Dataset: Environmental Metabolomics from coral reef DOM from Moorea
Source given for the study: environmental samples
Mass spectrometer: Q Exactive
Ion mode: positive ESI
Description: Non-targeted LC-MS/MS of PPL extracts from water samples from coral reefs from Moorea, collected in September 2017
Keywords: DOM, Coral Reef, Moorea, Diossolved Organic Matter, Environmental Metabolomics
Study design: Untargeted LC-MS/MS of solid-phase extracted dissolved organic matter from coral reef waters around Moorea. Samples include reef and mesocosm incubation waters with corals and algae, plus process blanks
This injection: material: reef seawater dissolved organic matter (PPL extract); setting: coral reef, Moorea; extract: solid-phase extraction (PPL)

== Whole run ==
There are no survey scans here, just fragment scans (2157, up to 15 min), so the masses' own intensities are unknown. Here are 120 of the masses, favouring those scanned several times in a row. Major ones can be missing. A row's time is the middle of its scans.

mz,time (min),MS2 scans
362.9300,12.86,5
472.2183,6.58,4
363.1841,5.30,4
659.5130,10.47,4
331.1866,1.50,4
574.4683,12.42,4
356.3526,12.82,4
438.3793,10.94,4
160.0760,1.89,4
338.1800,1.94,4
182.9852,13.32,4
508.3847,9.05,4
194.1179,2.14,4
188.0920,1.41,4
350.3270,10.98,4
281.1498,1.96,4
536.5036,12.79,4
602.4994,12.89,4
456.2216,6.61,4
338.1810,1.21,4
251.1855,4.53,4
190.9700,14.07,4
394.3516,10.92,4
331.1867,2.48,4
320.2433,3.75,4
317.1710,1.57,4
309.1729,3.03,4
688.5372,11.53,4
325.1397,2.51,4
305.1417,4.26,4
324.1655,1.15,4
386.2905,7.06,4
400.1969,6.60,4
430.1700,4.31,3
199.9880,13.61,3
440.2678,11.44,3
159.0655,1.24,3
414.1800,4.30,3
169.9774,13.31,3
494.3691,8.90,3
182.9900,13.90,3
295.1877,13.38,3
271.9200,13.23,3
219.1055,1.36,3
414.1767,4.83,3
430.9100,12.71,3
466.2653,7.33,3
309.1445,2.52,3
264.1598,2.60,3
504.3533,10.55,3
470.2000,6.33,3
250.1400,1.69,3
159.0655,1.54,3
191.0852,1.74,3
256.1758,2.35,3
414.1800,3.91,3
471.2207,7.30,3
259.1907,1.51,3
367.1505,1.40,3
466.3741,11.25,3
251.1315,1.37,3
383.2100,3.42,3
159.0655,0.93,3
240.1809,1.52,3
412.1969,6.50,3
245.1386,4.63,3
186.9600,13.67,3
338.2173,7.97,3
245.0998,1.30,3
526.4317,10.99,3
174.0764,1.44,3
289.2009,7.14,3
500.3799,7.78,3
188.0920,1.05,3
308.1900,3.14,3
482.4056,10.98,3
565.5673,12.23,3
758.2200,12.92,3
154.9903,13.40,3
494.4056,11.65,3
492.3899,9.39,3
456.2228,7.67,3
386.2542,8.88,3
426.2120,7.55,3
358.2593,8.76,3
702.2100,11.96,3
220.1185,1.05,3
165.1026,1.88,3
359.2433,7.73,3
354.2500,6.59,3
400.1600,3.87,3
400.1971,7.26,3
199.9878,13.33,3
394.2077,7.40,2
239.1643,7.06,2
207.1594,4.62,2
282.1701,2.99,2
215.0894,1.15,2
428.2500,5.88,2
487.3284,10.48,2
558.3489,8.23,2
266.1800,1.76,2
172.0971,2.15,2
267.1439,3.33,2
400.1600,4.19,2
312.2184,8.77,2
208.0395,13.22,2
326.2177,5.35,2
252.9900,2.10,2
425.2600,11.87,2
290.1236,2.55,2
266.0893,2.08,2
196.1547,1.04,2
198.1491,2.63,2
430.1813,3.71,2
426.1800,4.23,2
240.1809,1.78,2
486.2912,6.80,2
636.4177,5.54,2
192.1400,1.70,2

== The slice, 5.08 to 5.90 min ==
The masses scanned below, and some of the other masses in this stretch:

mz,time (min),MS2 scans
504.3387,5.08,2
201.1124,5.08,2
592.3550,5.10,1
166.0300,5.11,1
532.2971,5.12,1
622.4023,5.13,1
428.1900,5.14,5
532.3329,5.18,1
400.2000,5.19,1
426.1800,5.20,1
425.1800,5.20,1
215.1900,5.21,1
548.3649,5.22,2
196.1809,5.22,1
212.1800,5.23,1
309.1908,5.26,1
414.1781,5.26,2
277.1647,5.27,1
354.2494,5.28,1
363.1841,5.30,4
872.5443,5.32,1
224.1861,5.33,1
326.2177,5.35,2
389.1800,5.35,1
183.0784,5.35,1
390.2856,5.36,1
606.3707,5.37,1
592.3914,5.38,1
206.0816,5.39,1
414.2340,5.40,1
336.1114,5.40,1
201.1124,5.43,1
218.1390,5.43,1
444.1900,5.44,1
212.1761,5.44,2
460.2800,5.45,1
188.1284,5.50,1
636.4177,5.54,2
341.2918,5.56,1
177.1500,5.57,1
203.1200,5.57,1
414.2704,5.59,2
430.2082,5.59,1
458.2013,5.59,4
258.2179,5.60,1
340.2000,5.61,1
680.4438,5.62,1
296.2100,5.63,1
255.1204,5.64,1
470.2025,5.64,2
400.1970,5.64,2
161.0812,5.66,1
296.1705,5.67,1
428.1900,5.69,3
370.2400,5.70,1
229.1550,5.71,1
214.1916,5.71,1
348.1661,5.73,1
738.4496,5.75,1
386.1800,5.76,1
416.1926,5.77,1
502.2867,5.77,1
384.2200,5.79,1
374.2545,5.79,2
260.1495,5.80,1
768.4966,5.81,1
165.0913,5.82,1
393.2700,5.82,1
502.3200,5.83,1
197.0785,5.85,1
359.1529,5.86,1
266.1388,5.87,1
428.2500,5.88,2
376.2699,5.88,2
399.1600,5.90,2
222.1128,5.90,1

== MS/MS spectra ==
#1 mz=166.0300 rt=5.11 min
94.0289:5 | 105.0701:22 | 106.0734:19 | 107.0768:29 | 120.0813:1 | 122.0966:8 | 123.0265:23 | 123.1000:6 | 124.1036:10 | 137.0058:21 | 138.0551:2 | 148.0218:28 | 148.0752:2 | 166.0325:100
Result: C8H8NOS+; most likely C8H7NOS as [M+H]+. No structure assigned.

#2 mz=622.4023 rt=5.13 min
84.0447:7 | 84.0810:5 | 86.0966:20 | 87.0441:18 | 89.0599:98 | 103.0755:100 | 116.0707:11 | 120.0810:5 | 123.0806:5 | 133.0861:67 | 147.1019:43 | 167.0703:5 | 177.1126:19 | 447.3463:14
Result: [M+NH4]+ of C27H56O14; best candidate, uncertain: COCCOCCOCCOCCOCCOCCOCCOCCOCCOCCOCCOCCOCCO. Likely class: Organooxygen compounds.
Annotated peaks:
  87.0441: C4H7O2+
  89.0599: C4H9O2+
  103.0755: C5H11O2+
  123.0806: C8H11O+
  133.0861: C6H13O3+
  147.1019: C7H15O3+
  167.0703: C9H11O3+
  177.1126: C8H17O4+
Candidates for C27H56O14 [M+NH4]+, with the chance of each:
  COCCOCCOCCOCCOCCOCCOCCOCCOCCOCCOCCOCCOCCO, p=60%
  other, p=40%

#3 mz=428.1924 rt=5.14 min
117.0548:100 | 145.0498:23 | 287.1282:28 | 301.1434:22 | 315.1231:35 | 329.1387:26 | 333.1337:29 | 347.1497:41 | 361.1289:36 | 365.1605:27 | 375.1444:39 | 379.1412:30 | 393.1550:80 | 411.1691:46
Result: C20H30NO9+; most likely C20H26O9 as [M+NH4]+. No structure assigned.
Annotated peaks:
  117.0548: C5H9O3+
  145.0498: C6H9O4+
  287.1282: C17H19O4+
  301.1434: C18H21O4+
  315.1231: C18H19O5+
  329.1387: C19H21O5+
  333.1337: C18H21O6+
  347.1497: C19H23O6+
  361.1289: C19H21O7+
  365.1605: C19H25O7+ (loss of CH5NO2)
  375.1444: C20H23O7+ (loss of 2 H2O + NH3)
  393.1550: C20H25O8+ (loss of H2O + NH3)

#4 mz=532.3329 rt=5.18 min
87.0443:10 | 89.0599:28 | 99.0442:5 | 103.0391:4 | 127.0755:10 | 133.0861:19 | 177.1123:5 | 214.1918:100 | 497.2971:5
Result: C23H50NO12+; most likely C23H46O12 as [M+NH4]+. No structure assigned.

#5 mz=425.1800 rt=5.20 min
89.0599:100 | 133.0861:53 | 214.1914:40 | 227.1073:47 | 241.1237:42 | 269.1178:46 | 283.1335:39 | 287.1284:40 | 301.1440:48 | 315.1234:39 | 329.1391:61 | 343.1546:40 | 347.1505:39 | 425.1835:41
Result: Best ion formula, uncertain: C21H29O9+. A better scan would help confirm this.
Annotated peaks:
  89.0599: C4H9O2+
  133.0861: C6H13O3+
  227.1073: C15H15O2+ (loss of C6H14O7)
  283.1335: C18H19O3+
  287.1284: C17H19O4+ (loss of C4H10O5)
  301.1440: C18H21O4+ (loss of C3H8O5)
  315.1234: C18H19O5+
  329.1391: C19H21O5+
  343.1546: C20H23O5+
  347.1505: C19H23O6+ (loss of C2H6O3)
  425.1835: C21H29O9+ precursor

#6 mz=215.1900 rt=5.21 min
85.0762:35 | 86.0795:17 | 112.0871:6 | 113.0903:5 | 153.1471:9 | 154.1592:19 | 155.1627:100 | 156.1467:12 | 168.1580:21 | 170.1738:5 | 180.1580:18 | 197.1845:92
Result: Fragments with one fitting formula: 154.1592 C10H20N+.

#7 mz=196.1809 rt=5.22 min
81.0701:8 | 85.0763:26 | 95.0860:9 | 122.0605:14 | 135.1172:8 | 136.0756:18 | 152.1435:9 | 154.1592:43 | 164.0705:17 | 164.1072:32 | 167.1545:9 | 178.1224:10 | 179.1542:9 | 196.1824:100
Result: Best ion formula, uncertain: C11H22N3+.
Annotated peaks:
  81.0701: C6H9+ (loss of C5H13N3)
  85.0763: C4H9N2+ (loss of C7H13N)
  95.0860: C7H11+ (loss of C4H11N3)
  135.1172: C10H15+ (loss of CH7N3)
  152.1435: C10H18N+ (loss of CH4N2)
  154.1592: C10H20N+ (loss of CH2N2)
  167.1545: C10H19N2+ (loss of CH3N)
  179.1542: C11H19N2+ (loss of NH3)
  196.1824: C11H22N3+ precursor

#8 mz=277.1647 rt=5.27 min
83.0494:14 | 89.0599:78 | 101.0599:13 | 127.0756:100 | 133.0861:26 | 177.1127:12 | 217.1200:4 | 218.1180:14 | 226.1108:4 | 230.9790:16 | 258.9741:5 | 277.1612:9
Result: Best ion formula, uncertain: C13H25O6+.
Annotated peaks:
  83.0494: C5H7O+ (loss of C8H18O5)
  89.0599: C4H9O2+ (loss of C9H16O4)
  101.0599: C5H9O2+ (loss of C8H16O4)
  127.0756: C7H11O2+ (loss of C6H14O4)
  133.0861: C6H13O3+ (loss of C7H12O3)
  177.1127: C8H17O4+ (loss of C5H8O2)

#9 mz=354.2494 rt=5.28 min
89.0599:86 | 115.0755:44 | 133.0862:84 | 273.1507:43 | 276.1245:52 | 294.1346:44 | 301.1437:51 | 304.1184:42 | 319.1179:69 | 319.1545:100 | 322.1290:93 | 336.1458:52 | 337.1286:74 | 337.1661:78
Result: Composition C16H36NO7+; not identified further. A better scan would help confirm this. Some main peaks are unassigned, so the spectrum may be mixed.

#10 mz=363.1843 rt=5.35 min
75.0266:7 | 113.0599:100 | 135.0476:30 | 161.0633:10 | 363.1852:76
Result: Fragments with one fitting formula: 113.0599 C6H9O2+. Tentative formulas, best first: C17H31O6S+ 0.20.

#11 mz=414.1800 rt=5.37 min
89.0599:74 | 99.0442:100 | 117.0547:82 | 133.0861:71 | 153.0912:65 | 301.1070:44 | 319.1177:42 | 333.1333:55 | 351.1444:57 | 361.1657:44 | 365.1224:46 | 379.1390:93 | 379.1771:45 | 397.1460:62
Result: Likely metal adduct ion. A better scan would help confirm this.

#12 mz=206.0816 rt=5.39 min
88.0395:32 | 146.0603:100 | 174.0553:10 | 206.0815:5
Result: C11H12NO3+; most likely C11H11NO3 as [M+H]+. No structure assigned.
Annotated peaks:
  88.0395: C3H6NO2+ (loss of C8H6O)
  146.0603: C9H8NO+ (loss of C2H4O2)
  174.0553: C10H8NO2+ (loss of CH4O)
  206.0815: C11H12NO3+ precursor

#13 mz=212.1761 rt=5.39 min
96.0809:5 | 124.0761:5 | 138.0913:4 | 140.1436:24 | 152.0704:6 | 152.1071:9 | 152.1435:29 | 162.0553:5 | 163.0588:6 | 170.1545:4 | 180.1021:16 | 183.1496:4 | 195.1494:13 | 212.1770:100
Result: Composition C11H22N3O+; not identified further.
Annotated peaks:
  96.0809: C6H10N+ (loss of C5H12N2O)
  124.0761: C7H10NO+ (loss of C4H12N2)
  138.0913: C8H12NO+ (loss of C3H10N2)
  140.1436: C9H18N+ (loss of C2H4N2O)
  152.1071: C9H14NO+ (loss of C2H8N2)
  152.1435: C10H18N+ (loss of CH4N2O)
  170.1545: C10H20NO+ (loss of CH2N2)
  183.1496: C10H19N2O+ (loss of CH3N)
  195.1494: C11H19N2O+ (loss of NH3)
  212.1770: C11H22N3O+ precursor
Candidates for C11H21N3O [M+H]+, with the chance of each:
  6-epi-monanchorin, CCCCCC1OC2CCC1NC(=N)N2, p=11%
  other, p=89%

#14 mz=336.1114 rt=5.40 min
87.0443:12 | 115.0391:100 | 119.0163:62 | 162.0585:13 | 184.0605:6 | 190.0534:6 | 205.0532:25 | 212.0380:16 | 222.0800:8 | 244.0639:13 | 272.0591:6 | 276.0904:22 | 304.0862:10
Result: C13H22NO7S+; most likely C13H21NO7S as [M+H]+. No structure assigned. Likely class: Carboxylic acids and derivatives.
Annotated peaks:
  87.0443: C4H7O2+
  115.0391: C5H7O3+
  119.0163: C4H7O2S+
  162.0585: C6H12NO2S+ (loss of C7H10O5)
  184.0605: C8H10NO4+ (loss of C5H12O3S)
  190.0534: C7H12NO3S+ (loss of C6H10O4)
  205.0532: C8H13O4S+ (loss of C5H9NO3)
  222.0800: C8H16NO4S+ (loss of C5H6O3)
  244.0639: C10H14NO4S+ (loss of C3H8O3)
  272.0591: C11H14NO5S+
  276.0904: C11H18NO5S+ (loss of C2H4O2)
  304.0862: C12H18NO6S+ (loss of CH4O)
Candidates for C13H21NO7S [M+H]+, with the chance of each:
  COC(=O)CCSCC(NC(=O)CCC(=O)OC)C(=O)OC (in silico), p=17%
  other, p=83%

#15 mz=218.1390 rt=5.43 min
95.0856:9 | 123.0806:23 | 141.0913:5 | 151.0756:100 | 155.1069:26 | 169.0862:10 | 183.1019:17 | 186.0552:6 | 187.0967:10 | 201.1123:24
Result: Composition C10H20NO4+; not identified further.
Annotated peaks:
  95.0856: C7H11+ (loss of C3H9NO4)
  123.0806: C8H11O+
  141.0913: C8H13O2+ (loss of C2H7NO2)
  151.0756: C9H11O2+
  155.1069: C9H15O2+ (loss of CH5NO2)
  169.0862: C9H13O3+
  183.1019: C10H15O3+ (loss of H2O + NH3)
  187.0967: C9H15O4+ (loss of CH5N)
  201.1123: C10H17O4+ (loss of NH3)

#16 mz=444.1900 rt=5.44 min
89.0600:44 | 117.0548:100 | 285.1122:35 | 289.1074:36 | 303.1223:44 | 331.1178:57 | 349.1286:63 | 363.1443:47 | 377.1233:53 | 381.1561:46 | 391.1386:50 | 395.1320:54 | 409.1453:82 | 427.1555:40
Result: Fragments with one fitting formula: 117.0548 C5H9O3+, 89.0600 C4H9O2+.

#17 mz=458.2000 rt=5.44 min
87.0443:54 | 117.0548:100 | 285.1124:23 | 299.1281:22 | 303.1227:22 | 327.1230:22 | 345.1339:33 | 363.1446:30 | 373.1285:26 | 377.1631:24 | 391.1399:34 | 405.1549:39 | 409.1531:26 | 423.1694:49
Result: C21H32NO10+; most likely C21H28O10 as [M+NH4]+. No structure assigned.
Annotated peaks:
  87.0443: C4H7O2+
  117.0548: C5H9O3+
  299.1281: C18H19O4+
  327.1230: C19H19O5+
  345.1339: C19H21O6+
  363.1446: C19H23O7+
  373.1285: C20H21O7+
  391.1399: C20H23O8+
  405.1549: C21H25O8+ (loss of 2 H2O + NH3)

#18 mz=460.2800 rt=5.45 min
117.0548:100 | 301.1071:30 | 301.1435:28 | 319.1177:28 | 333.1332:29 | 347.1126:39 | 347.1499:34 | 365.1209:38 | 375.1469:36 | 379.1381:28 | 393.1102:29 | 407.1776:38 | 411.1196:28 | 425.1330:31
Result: Fragments with one fitting formula: 117.0548 C5H9O3+.

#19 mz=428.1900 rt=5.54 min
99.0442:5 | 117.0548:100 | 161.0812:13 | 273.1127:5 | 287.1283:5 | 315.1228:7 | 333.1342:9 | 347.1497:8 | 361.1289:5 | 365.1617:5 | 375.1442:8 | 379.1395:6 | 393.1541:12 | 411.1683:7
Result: C20H30NO9+; most likely C20H26O9 as [M+NH4]+. No structure assigned.
Annotated peaks:
  99.0442: C5H7O2+
  117.0548: C5H9O3+
  161.0812: C7H13O4+
  287.1283: C17H19O4+
  315.1228: C18H19O5+
  333.1342: C18H21O6+
  347.1497: C19H23O6+
  361.1289: C19H21O7+
  375.1442: C20H23O7+ (loss of 2 H2O + NH3)
  379.1395: C19H23O8+
  393.1541: C20H25O8+ (loss of H2O + NH3)

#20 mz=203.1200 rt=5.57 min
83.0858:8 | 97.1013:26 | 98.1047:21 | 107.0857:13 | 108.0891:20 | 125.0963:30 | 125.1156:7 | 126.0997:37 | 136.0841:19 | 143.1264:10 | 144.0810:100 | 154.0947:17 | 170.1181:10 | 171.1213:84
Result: Fragments with one fitting formula: 144.0810 C10H10N+, 125.0963 C8H13O+, 107.0857 C8H11+, 97.1013 C7H13+, 83.0858 C6H11+.

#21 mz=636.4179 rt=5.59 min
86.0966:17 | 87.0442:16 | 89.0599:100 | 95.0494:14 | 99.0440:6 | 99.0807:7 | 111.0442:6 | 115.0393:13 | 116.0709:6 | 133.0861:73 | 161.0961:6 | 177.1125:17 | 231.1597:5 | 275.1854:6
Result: C28H62NO14+; most likely C28H58O14 as [M+NH4]+. No structure assigned. Likely class: Organooxygen compounds. A better scan would help confirm this.
Annotated peaks:
  87.0442: C4H7O2+
  89.0599: C4H9O2+
  95.0494: C6H7O+
  99.0440: C5H7O2+
  99.0807: C6H11O+
  111.0442: C6H7O2+
  115.0393: C5H7O3+
  133.0861: C6H13O3+
  161.0961: C11H13O+
  177.1125: C8H17O4+
  231.1597: C12H23O4+
  275.1854: C14H27O5+
Candidates for C28H58O14 [M+NH4]+, with the chance of each:
  CCOCCOCCOCCOCCOCCOCCOCCOCCOCCOCCOCCOCCOCCO, p=16%
  OCCOCCOCCOCCOCCOCCOCCCCOCCOCCOCCOCCOCCOCCO (in silico), p=11%
  other, p=73%

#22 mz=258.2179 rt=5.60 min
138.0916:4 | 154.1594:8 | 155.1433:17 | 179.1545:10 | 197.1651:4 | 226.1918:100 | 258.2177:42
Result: Best ion formula, uncertain: C13H28N3O2+. This ion alone may not settle the call.
Annotated peaks:
  138.0916: C8H12NO+
  154.1594: C10H20N+ (loss of C3H8N2O2)
  155.1433: C10H19O+ (loss of C3H9N3O)
  179.1545: C11H19N2+
  197.1651: C11H21N2O+ (loss of C2H7NO)
  226.1918: C12H24N3O+ (loss of CH4O)
  258.2177: C13H28N3O2+ precursor

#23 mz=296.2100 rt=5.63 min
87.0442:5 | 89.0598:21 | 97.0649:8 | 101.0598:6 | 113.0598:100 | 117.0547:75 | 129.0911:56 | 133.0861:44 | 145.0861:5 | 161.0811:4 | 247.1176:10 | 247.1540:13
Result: Fragments with one fitting formula: 89.0598 C4H9O2+.

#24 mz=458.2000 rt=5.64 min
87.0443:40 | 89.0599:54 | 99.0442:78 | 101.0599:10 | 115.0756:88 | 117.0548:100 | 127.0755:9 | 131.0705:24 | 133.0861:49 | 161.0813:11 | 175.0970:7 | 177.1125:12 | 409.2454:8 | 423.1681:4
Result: Tentative formulas, best first: C25H32NO5S+ 0.53; C19H33NNaO10+ 0.23. Under C25H32NO5S+: peaks explained: 175.0970 C8H15O4+, 161.0813 C7H13O4+, 131.0705 C6H11O3+, 127.0755 C7H11O2+, 117.0548 C5H9O3+, 115.0756 C6H11O2+, 101.0599 C5H9O2+, 99.0442 C5H7O2+, 87.0443 C4H7O2+.

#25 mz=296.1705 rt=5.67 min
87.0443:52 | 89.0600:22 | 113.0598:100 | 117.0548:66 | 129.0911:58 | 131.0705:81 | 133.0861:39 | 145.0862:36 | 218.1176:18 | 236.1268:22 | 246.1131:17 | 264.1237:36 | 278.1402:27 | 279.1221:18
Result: Best ion formula, uncertain: C12H26NO7+. This spectrum alone may not be enough to confirm it.
Annotated peaks:
  87.0443: C4H7O2+
  89.0600: C4H9O2+
  113.0598: C6H9O2+
  117.0548: C5H9O3+ (loss of C7H17NO4)
  129.0911: C7H13O2+ (loss of C5H13NO5)
  131.0705: C6H11O3+ (loss of C6H15NO4)
  133.0861: C6H13O3+ (loss of C6H13NO4)
  145.0862: C7H13O3+ (loss of C5H13NO4)

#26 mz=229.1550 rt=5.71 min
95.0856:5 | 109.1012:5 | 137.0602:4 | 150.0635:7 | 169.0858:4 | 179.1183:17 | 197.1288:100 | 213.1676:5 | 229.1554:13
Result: Tentatively Desthiobiotin methyl ester, COC(=O)CCCCCC1NC(=O)NC1C or a related isomer (C11H20N2O3, [M+H]+).
Annotated peaks:
  95.0856: C7H11+ (loss of C4H10N2O3)
  109.1012: C8H13+ (loss of C3H8N2O3)
  137.0602: C8H9O2+
  169.0858: C9H13O3+ (loss of C2H8N2)
  179.1183: C10H15N2O+
  197.1288: C10H17N2O2+ (loss of CH4O)
  229.1554: C11H21N2O3+ precursor
Candidates for C11H20N2O3 [M+H]+, with the chance of each:
  Desthiobiotin methyl ester, COC(=O)CCCCCC1NC(=O)NC1C, p=27%
  other, p=73%

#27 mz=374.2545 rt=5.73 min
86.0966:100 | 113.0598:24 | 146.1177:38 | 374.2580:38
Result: C19H36NO6+; most likely C19H35NO6 as [M+H]+. No structure assigned. A better scan would help confirm this.
Annotated peaks:
  86.0966: C5H12N+
  113.0598: C6H9O2+
  146.1177: C7H16NO2+
  374.2580: C19H36NO6+ precursor

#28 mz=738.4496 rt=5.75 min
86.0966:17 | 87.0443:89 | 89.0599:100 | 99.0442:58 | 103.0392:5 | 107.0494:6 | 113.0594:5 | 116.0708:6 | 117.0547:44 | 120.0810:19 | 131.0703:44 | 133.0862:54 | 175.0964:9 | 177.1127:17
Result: C32H68NO17+; most likely C32H64O17 as [M+NH4]+. No structure assigned. Likely class: Organooxygen compounds.
Annotated peaks:
  87.0443: C4H7O2+
  89.0599: C4H9O2+
  99.0442: C5H7O2+
  103.0392: C4H7O3+
  107.0494: C7H7O+
  113.0594: C6H9O2+
  117.0547: C5H9O3+
  131.0703: C6H11O3+
  133.0862: C6H13O3+
  175.0964: C8H15O4+
  177.1127: C8H17O4+
Candidates for C32H64O17 [M+NH4]+, with the chance of each:
  CC(=O)OCCOCCOCCOCCOCCOCCOCCOCCOCCOCCOCCOCCOCCOCCOCCO, p=44%
  other, p=56%

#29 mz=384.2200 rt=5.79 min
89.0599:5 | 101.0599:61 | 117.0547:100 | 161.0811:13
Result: Fragments with one fitting formula: 161.0811 C7H13O4+, 117.0547 C5H9O3+, 101.0599 C5H9O2+. Tentative formulas, best first: C20H34NO4S+ 0.46.

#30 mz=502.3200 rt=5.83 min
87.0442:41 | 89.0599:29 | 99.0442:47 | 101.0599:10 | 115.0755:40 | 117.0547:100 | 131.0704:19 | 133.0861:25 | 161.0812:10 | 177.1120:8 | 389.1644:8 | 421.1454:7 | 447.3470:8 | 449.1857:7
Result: Tentative formulas, best first: C26H48NO6S+ 0.69. Under C26H48NO6S+: peaks explained: 161.0812 C7H13O4+, 131.0704 C6H11O3+, 117.0547 C5H9O3+, 115.0755 C6H11O2+, 101.0599 C5H9O2+, 99.0442 C5H7O2+, 87.0442 C4H7O2+.

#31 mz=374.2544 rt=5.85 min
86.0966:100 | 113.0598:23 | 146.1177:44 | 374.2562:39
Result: C19H36NO6+; most likely C19H35NO6 as [M+H]+. No structure assigned. A better scan would help confirm this.
Annotated peaks:
  86.0966: C5H12N+
  113.0598: C6H9O2+
  146.1177: C7H16NO2+
  374.2562: C19H36NO6+ precursor

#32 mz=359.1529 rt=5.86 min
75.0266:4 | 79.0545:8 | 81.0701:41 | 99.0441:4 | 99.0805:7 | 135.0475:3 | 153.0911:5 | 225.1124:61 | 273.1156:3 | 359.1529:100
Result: Tentative formulas, best first: C17H27O6S+ 0.74. Under C17H27O6S+: assigned product ions: 273.1156 C13H21O4S+, 225.1124 C12H17O4+, 153.0911 C9H13O2+, 135.0475 C5H11O2S+, 99.0805 C6H11O+, 99.0441 C5H7O2+, 81.0701 C6H9+, 79.0545 C6H7+, 75.0266 C3H7S+.

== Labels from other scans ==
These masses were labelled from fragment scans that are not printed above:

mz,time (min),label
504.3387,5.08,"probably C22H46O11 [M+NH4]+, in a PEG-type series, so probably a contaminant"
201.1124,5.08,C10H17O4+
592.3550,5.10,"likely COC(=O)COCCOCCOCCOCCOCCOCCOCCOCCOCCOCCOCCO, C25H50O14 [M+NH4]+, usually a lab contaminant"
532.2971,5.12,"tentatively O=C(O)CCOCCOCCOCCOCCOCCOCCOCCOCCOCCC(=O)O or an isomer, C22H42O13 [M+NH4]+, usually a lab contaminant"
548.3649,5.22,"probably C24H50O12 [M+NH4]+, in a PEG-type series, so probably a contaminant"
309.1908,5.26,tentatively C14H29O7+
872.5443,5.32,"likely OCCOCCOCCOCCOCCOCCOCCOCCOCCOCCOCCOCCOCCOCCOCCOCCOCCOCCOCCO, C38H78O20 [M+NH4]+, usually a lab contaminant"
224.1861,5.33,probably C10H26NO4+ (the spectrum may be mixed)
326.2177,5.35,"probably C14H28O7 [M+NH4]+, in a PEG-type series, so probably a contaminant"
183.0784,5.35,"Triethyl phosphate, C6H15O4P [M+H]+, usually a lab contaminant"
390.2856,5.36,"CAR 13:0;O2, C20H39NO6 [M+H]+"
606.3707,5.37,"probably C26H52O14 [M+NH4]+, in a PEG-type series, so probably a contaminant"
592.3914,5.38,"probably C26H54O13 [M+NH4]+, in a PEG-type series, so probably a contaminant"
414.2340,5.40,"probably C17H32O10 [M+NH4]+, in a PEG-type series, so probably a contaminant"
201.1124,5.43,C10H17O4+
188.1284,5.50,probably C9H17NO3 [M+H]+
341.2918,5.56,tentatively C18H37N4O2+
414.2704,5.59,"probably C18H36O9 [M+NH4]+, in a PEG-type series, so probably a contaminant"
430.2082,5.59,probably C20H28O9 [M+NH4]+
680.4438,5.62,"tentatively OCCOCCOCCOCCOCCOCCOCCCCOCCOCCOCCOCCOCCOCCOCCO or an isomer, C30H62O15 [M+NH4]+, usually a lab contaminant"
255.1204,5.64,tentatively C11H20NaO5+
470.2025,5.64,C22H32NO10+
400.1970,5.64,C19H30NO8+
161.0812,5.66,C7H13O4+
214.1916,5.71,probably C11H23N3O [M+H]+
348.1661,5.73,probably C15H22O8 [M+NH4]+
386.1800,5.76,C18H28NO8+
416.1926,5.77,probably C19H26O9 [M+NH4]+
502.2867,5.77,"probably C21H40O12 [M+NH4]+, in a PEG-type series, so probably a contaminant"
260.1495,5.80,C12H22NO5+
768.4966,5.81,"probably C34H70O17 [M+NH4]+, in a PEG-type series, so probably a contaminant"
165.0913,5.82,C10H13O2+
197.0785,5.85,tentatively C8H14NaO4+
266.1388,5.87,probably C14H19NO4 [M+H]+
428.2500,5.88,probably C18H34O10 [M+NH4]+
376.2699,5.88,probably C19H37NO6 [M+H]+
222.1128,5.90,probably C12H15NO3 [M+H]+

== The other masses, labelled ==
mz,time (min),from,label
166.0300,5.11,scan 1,probably C8H7NOS [M+H]+
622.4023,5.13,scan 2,"tentatively COCCOCCOCCOCCOCCOCCOCCOCCOCCOCCOCCOCCOCCO, C27H56O14 [M+NH4]+, usually a lab contaminant"
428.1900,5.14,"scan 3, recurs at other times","probably C20H26O9 [M+NH4]+ (perhaps background, or a peak's tail)"
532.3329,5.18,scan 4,"probably C23H46O12 [M+NH4]+, in a PEG-type series, so probably a contaminant"
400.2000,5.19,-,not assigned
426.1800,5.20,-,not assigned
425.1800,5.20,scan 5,tentatively C21H29O9+
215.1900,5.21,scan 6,not assigned
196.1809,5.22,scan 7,tentatively C11H22N3+
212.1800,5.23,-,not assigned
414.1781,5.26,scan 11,probably a metal adduct ion
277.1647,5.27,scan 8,tentatively C13H25O6+
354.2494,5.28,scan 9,probably C16H36NO7+ (the spectrum may be mixed)
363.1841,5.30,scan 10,not assigned
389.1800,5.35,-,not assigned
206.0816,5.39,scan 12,probably C11H11NO3 [M+H]+
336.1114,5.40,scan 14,probably C13H21NO7S [M+H]+
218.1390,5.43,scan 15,C10H20NO4+
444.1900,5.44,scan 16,not assigned
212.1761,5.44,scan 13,C11H22N3O+
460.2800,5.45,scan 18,not assigned
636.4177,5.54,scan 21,"probably C28H58O14 [M+NH4]+, in a PEG-type series, so probably a contaminant"
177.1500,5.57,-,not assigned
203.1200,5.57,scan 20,not assigned
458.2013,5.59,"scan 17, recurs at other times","probably C21H28O10 [M+NH4]+ (perhaps background, or a peak's tail)"
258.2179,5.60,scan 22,tentatively C13H28N3O2+
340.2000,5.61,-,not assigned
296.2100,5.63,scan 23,not assigned
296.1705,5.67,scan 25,tentatively C12H26NO7+
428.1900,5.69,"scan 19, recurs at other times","probably C20H26O9 [M+NH4]+ (perhaps background, or a peak's tail)"
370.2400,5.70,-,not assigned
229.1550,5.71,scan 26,"tentatively Desthiobiotin methyl ester or an isomer, C11H20N2O3 [M+H]+"
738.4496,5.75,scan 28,probably C32H64O17 [M+NH4]+
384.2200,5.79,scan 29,not assigned
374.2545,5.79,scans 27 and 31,probably C19H35NO6 [M+H]+
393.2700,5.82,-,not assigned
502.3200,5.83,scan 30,not assigned
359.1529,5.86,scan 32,not assigned
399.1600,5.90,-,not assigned